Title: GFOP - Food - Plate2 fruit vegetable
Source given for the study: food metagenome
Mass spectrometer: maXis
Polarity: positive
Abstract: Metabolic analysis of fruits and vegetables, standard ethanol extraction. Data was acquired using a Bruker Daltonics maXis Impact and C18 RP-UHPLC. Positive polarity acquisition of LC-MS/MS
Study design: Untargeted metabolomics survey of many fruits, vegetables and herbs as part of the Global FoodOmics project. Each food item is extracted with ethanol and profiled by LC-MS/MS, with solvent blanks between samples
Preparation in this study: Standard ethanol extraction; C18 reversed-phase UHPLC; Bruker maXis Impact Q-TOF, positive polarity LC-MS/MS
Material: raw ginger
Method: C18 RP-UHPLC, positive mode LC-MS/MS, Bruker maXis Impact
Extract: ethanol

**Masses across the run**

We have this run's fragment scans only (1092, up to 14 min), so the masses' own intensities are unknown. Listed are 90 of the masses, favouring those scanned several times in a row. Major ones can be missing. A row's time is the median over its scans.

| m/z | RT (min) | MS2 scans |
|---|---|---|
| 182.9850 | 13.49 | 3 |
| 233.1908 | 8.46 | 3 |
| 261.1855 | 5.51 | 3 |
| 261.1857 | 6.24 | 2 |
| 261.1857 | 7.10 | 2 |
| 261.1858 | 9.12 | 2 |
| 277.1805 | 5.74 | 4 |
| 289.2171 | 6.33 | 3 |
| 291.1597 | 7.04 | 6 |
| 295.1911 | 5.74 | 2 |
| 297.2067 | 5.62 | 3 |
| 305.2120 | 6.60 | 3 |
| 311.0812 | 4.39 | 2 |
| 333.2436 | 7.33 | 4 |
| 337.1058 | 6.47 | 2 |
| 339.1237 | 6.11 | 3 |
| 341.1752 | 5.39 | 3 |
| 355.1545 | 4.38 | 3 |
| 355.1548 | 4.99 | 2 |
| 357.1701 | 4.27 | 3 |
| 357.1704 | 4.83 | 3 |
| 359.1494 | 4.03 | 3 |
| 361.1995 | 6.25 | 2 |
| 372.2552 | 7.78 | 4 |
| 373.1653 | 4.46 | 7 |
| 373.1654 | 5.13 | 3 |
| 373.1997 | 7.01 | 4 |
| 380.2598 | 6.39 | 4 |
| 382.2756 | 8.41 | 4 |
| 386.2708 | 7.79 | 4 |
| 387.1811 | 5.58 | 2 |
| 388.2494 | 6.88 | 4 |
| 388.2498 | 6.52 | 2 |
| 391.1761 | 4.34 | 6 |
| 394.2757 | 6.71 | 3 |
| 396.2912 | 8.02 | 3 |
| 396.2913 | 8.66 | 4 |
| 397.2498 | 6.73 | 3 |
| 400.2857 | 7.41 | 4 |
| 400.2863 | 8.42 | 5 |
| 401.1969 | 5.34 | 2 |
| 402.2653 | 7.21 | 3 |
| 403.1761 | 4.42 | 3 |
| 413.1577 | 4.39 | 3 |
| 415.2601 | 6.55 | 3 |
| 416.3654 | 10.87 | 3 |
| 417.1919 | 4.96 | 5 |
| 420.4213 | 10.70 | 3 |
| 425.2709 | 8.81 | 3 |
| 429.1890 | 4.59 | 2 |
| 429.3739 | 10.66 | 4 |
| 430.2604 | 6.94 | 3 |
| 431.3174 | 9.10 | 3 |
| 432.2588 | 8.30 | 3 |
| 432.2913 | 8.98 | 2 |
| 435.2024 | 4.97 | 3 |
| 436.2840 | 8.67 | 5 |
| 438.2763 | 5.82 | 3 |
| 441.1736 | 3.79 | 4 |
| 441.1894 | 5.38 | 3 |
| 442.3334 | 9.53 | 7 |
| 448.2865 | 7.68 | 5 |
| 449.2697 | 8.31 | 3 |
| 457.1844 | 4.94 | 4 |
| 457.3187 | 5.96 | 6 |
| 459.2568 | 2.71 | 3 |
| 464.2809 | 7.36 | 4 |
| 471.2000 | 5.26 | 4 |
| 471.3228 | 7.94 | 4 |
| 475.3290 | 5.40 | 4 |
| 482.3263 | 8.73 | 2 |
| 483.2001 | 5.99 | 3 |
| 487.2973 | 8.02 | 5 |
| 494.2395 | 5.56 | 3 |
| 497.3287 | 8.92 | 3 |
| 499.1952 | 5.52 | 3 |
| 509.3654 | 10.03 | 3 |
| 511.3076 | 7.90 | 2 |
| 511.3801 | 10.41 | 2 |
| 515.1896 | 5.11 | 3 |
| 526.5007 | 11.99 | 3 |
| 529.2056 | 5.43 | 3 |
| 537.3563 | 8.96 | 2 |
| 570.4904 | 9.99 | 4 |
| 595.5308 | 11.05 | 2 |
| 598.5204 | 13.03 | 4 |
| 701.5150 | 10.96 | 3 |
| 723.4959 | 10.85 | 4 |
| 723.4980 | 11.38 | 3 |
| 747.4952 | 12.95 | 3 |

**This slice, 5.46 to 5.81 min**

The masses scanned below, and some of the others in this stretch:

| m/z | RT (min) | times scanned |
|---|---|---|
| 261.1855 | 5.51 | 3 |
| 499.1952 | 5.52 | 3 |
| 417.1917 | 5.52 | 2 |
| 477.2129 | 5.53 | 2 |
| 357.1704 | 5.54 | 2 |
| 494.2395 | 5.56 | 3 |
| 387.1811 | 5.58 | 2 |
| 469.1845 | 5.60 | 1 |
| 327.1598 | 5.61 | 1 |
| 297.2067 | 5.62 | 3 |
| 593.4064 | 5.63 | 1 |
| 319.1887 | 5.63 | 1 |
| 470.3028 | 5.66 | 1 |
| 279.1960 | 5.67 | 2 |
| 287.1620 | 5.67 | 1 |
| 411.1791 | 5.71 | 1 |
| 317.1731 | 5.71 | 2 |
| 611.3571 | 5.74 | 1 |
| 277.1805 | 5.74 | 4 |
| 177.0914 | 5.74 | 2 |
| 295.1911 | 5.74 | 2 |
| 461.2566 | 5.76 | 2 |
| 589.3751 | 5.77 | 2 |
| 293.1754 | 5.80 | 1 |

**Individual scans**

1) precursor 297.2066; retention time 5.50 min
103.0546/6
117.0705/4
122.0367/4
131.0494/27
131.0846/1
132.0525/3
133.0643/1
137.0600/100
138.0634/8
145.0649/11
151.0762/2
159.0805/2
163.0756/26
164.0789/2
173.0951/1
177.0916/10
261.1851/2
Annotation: Tentatively [6]-Gingerdiol, CCCCCC(O)CC(O)CCc1ccc(O)c(OC)c1 or a related isomer (C17H28O4, [M+H]+). Confidence 0.54. Class: Phenols.
Annotated peaks: 163.0756 C10H11O2+; 145.0649 C10H9O+; 131.0494 C9H7O+; 103.0546 C8H7+

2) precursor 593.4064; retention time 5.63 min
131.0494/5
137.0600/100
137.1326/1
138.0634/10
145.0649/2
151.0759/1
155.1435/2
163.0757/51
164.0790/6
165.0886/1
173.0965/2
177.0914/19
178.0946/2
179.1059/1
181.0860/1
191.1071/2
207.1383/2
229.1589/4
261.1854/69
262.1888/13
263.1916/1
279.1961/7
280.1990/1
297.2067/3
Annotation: Comes out with scan 1, and together they fit one molecule, C17H28O4, as [M+H]+ there and [2M+H]+ here. The ion is then C34H57O8+.
Annotated peaks: 279.1961 C17H27O3+; 261.1854 C17H25O2+; 229.1589 C16H21O+; 177.0914 C11H13O2+; 163.0757 C10H11O2+; 131.0494 C9H7O+

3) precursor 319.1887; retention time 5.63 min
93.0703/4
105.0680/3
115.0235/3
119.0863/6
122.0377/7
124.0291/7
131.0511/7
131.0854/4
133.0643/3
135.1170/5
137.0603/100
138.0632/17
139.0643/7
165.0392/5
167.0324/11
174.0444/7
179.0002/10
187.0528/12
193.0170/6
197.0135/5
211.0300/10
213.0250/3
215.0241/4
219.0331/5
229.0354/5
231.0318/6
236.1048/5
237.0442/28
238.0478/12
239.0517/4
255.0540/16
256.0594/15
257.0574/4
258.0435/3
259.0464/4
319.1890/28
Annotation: Appears at about the same time as scan 1, and the two masses fit one molecule, C17H28O4, as [M+H]+ there and [M+Na]+ here. So this ion is probably C17H28NaO4+.
Annotated peaks: 319.1890 C17H28NaO4+ (precursor); 167.0324 C6H8NaO4+; 135.1170 C10H15+; 119.0863 C9H11+; 93.0703 C7H9+

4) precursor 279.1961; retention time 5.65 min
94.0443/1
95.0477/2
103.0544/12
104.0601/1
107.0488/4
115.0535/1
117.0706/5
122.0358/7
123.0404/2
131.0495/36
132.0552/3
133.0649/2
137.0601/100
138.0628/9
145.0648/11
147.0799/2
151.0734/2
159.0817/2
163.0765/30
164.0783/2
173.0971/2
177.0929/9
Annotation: Comes out with scan 1, and the two masses fit one molecule, C17H28O4, as [M+H]+ there and [M+H-H2O]+ here. So this ion is probably C17H27O3+.
Annotated peaks: 163.0765 C10H11O2+; 145.0648 C10H9O+; 131.0495 C9H7O+; 117.0706 C9H9+; 103.0544 C8H7+
Possible structures (probability): 0.24 Paradol, CCCCCCCC(=O)CCc1ccc(O)c(OC)c1 as [M+H]+; 0.11 1-(4-hydroxy-3-methoxyphenyl)decan-5-one, CCCCCC(=O)CCCCc1ccc(O)c(OC)c1 as [M+H]+; 0.08 [6]-Gingerdiol, CCCCCC(O)CC(O)CCc1ccc(O)c(OC)c1 as [M+H-H2O]+; 0.57 not listed

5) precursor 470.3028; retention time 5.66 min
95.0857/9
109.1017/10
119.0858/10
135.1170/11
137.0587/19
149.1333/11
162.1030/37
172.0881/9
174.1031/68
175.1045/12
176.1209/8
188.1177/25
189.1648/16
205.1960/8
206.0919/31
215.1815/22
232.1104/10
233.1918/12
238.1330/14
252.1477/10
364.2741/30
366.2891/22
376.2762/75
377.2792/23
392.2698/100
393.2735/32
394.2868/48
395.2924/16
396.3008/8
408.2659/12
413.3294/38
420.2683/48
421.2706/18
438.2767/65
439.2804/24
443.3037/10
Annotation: Mass differences fit CH4O to 438.2767. Low-mass fragments fit 174.1031 C10H12N3+, 162.1030 C9H12N3+, 149.1333 C11H17+, 135.1170 C10H15+, 119.0858 C9H11+, 109.1017 C8H13+, 95.0857 C7H11+. No confident formula. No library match.

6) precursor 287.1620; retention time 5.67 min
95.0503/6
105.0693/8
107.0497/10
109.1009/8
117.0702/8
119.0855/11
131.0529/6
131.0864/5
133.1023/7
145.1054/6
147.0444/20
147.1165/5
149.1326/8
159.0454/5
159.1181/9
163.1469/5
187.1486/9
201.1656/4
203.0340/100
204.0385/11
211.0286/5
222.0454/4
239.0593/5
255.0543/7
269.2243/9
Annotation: Low-mass fragments fit 149.1326 C11H17+, 119.0855 C9H11+, 117.0702 C9H9+, 109.1009 C8H13+, 107.0497 C7H7O+. No confident formula. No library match.

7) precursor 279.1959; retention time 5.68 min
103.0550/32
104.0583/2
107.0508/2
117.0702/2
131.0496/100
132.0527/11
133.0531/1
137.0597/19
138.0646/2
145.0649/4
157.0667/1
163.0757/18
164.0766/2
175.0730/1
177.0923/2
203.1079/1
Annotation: Elutes with scan 1, and the two masses fit one molecule, C17H28O4, as [M+H]+ there and [M+H-H2O]+ here. The ion is then C17H27O3+.
Annotated peaks: 163.0757 C10H11O2+; 145.0649 C10H9O+; 131.0496 C9H7O+; 103.0550 C8H7+
Possible structures (probability): 0.23 Paradol, CCCCCCCC(=O)CCc1ccc(O)c(OC)c1 as [M+H]+; 0.11 1-(4-hydroxy-3-methoxyphenyl)decan-5-one, CCCCCC(=O)CCCCc1ccc(O)c(OC)c1 as [M+H]+; 0.08 [6]-Gingerdiol, CCCCCC(O)CC(O)CCc1ccc(O)c(OC)c1 as [M+H-H2O]+; 0.58 not listed

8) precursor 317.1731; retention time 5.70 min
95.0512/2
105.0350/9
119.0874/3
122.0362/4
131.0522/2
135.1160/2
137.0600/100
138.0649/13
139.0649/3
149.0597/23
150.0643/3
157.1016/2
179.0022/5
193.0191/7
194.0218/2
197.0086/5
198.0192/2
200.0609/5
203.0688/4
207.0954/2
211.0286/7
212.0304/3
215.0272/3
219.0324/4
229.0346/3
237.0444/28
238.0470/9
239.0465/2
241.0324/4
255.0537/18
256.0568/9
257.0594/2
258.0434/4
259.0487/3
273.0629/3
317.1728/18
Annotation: Best ion formula, uncertain: C17H26NaO4+. Confidence 0.87.
Annotated peaks: 317.1728 C17H26NaO4+ (precursor); 203.0688 C10H12NaO3+; 149.0597 C9H9O2+
Possible structures for C17H26O4 [M+Na]+ (probability): 0.10 Embelin, CCCCCCCCCCCC1=C(O)C(=O)C=C(O)C1=O; 0.90 not listed

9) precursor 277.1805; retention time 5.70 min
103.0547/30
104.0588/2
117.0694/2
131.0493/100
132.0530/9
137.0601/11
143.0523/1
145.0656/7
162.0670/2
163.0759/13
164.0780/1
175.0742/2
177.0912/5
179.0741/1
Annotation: Composition C17H25O3+; not identified further. Confidence 1.00.
Annotated peaks: 177.0912 C11H13O2+; 163.0759 C10H11O2+; 145.0656 C10H9O+; 131.0493 C9H7O+; 103.0547 C8H7+

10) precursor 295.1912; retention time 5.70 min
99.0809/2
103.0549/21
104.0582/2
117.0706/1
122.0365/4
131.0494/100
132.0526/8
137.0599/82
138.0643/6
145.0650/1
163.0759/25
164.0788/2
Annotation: C17H27O4+; most likely C17H26O4 as [M+H]+. No structure assigned. Confidence 0.99.
Annotated peaks: 163.0759 C10H11O2+; 131.0494 C9H7O+; 103.0549 C8H7+
Possible structures for C17H26O4 [M+H]+ (probability): 0.19 3-hydroxy-1-(4-hydroxy-3-methoxyphenyl)decan-5-one, CCCCCC(=O)CC(O)CCc1ccc(O)c(OC)c1 (in silico); 0.81 not listed

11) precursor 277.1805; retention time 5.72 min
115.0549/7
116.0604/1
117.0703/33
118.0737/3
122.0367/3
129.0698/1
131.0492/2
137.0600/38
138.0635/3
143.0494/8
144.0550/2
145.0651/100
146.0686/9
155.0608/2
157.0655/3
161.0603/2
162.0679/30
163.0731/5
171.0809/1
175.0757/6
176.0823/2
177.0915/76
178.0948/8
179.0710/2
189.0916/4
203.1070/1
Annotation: Composition C17H25O3+; not identified further. Confidence 1.00. Class: Phenols.
Annotated peaks: 177.0915 C11H13O2+; 175.0757 C11H11O2+; 162.0679 C10H10O2+•; 145.0651 C10H9O+; 143.0494 C10H7O+; 117.0703 C9H9+; 115.0549 C9H7+

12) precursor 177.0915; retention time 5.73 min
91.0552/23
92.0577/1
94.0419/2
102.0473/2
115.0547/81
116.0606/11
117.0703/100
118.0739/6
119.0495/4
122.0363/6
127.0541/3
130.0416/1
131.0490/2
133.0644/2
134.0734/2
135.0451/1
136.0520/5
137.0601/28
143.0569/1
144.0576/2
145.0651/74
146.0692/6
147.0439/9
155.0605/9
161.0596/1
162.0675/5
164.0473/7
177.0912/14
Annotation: Composition C11H13O2+; not identified further. Confidence 1.00.
Annotated peaks: 177.0912 C11H13O2+ (precursor); 147.0439 C9H7O2+ (C2H6 lost); 145.0651 C10H9O+ (CH4O lost); 119.0495 C8H7O+ (C3H6O lost); 117.0703 C9H9+ (C2H4O2 lost); 115.0547 C9H7+ (C2H6O2 lost); 91.0552 C7H7+ (C4H6O2 lost)

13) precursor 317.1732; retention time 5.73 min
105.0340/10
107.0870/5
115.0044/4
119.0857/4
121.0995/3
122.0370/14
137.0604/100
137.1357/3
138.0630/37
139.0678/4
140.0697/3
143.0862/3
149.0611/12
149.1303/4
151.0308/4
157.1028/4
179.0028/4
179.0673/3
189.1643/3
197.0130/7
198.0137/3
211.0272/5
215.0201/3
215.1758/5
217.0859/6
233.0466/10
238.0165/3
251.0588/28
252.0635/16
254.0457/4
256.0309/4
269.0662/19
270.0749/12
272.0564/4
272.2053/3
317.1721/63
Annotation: Elutes with scan 10, and together they fit one molecule, C17H26O4, as [M+H]+ there and [M+Na]+ here. That would make the ion C17H26NaO4+.
Annotated peaks: 317.1721 C17H26NaO4+ (precursor); 149.0611 C9H9O2+; 122.0370 C7H6O2+•; 119.0857 C9H11+; 105.0340 C7H5O+

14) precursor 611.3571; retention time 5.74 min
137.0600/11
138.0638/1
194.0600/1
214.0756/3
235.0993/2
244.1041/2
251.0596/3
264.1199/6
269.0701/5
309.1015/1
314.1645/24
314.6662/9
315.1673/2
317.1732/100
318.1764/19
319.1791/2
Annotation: Appears at about the same time as scan 10, and the two masses fit one molecule, C17H26O4, as [M+H]+ there and [2M+Na]+ here. So this ion is probably C34H52NaO8+.
Annotated peaks: 317.1732 C17H26NaO4+

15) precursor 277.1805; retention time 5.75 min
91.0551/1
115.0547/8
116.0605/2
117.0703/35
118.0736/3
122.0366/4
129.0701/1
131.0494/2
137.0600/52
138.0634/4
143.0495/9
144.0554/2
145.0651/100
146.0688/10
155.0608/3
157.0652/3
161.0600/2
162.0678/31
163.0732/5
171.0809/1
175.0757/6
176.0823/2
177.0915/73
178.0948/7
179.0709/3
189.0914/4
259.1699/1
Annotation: Composition C17H25O3+; not identified further. Confidence 1.00. Class: Phenols.
Annotated peaks: 177.0915 C11H13O2+; 175.0757 C11H11O2+; 162.0678 C10H10O2+•; 145.0651 C10H9O+; 143.0495 C10H7O+; 117.0703 C9H9+; 115.0547 C9H7+

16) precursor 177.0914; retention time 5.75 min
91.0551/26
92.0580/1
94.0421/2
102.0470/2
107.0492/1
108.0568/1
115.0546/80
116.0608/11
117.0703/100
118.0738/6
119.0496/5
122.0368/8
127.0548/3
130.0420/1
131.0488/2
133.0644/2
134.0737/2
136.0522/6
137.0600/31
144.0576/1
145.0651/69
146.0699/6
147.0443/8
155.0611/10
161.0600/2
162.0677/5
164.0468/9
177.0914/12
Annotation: Composition C11H13O2+; not identified further. Confidence 1.00.
Annotated peaks: 177.0914 C11H13O2+ (precursor); 147.0443 C9H7O2+ (C2H6 lost); 145.0651 C10H9O+ (CH4O lost); 119.0496 C8H7O+ (C3H6O lost); 117.0703 C9H9+ (C2H4O2 lost); 115.0546 C9H7+ (C2H6O2 lost); 91.0551 C7H7+ (C4H6O2 lost)

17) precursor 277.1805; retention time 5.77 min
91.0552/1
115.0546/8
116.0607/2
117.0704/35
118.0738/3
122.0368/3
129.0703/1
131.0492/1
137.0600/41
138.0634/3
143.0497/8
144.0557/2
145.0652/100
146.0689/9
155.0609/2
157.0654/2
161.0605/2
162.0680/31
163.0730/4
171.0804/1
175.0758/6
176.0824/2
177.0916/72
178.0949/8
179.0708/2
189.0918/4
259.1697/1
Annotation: Composition C17H25O3+; not identified further. Confidence 1.00. Class: Phenols.
Annotated peaks: 177.0916 C11H13O2+; 175.0758 C11H11O2+; 162.0680 C10H10O2+•; 145.0652 C10H9O+; 143.0497 C10H7O+; 117.0704 C9H9+; 115.0546 C9H7+

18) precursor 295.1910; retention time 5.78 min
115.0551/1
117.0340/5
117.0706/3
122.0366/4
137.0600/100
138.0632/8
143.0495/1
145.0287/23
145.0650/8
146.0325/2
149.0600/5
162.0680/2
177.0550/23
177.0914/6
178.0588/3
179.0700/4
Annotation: C17H27O4+; most likely C17H26O4 as [M+H]+. No structure assigned. Confidence 1.00. Class: Phenols.
Annotated peaks: 177.0914 C11H13O2+; 149.0600 C9H9O2+; 145.0650 C10H9O+; 145.0287 C9H5O2+; 117.0340 C8H5O+
Possible structures for C17H26O4 [M+H]+ (probability): 0.20 6-Gingerol, CCCCCC(O)CC(=O)CCc1ccc(O)c(OC)c1; 0.80 not listed

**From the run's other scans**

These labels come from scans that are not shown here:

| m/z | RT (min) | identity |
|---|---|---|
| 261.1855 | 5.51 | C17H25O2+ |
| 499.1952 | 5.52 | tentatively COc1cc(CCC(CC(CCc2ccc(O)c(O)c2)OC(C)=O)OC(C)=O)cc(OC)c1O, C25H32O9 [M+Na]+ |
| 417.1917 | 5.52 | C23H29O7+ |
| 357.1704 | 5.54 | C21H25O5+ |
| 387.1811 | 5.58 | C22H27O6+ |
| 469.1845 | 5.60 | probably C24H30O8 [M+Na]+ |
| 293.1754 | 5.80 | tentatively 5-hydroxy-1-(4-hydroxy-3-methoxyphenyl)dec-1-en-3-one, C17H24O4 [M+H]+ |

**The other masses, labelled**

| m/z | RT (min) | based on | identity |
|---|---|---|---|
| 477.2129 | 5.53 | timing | probably [M+H]+ of the molecule that gives 499.1952 (C25H32O9) |
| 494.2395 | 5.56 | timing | probably [M+NH4]+ of the molecule that gives 499.1952 (C25H32O9) |
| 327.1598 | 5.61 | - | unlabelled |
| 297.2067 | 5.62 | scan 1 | tentatively [6]-Gingerdiol or an isomer, C17H28O4 [M+H]+ |
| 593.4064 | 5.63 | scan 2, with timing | probably [2M+H]+ of the molecule that gives 297.2067 (tentatively [6]-Gingerdiol or an isomer) |
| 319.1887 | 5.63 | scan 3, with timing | probably [M+Na]+ of the molecule that gives 297.2067 (tentatively [6]-Gingerdiol or an isomer) |
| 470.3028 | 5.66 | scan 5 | unlabelled |
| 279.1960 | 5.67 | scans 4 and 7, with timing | probably [M+H-H2O]+ of the molecule that gives 297.2067 (tentatively [6]-Gingerdiol or an isomer) |
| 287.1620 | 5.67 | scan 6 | unlabelled |
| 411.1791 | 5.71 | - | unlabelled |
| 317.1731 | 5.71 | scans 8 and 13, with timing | probably [M+Na]+ of the molecule that gives 295.1911 (C17H26O4) |
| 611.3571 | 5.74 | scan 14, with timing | probably [2M+Na]+ of the molecule that gives 295.1911 (C17H26O4) |
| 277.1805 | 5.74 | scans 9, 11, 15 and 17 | C17H25O3+ |
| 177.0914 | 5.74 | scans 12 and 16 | C11H13O2+ |
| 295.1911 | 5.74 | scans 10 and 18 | probably C17H26O4 [M+H]+ |
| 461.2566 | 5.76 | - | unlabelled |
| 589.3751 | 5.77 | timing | probably [2M+H]+ of the molecule that gives 295.1911 (C17H26O4) |

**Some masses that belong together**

- At 5.52 min, 3 masses probably come from one molecule, tentatively COc1cc(CCC(CC(CCc2ccc(O)c(O)c2)OC(C)=O)OC(C)=O)cc(OC)c1O (C25H32O9): 499.1952 [M+Na]+, 477.2129 [M+H]+ and 494.2395 [M+NH4]+.
- At 5.62 min, 4 masses probably come from one molecule, tentatively [6]-Gingerdiol or an isomer (C17H28O4): 297.2067 [M+H]+, 319.1887 [M+Na]+, 279.1960 [M+H-H2O]+ and 593.4064 [2M+H]+.
- At 5.74 min, 4 masses probably come from one molecule, C17H26O4: 295.1911 [M+H]+, 317.1731 [M+Na]+, 589.3751 [2M+H]+ and 611.3571 [2M+Na]+.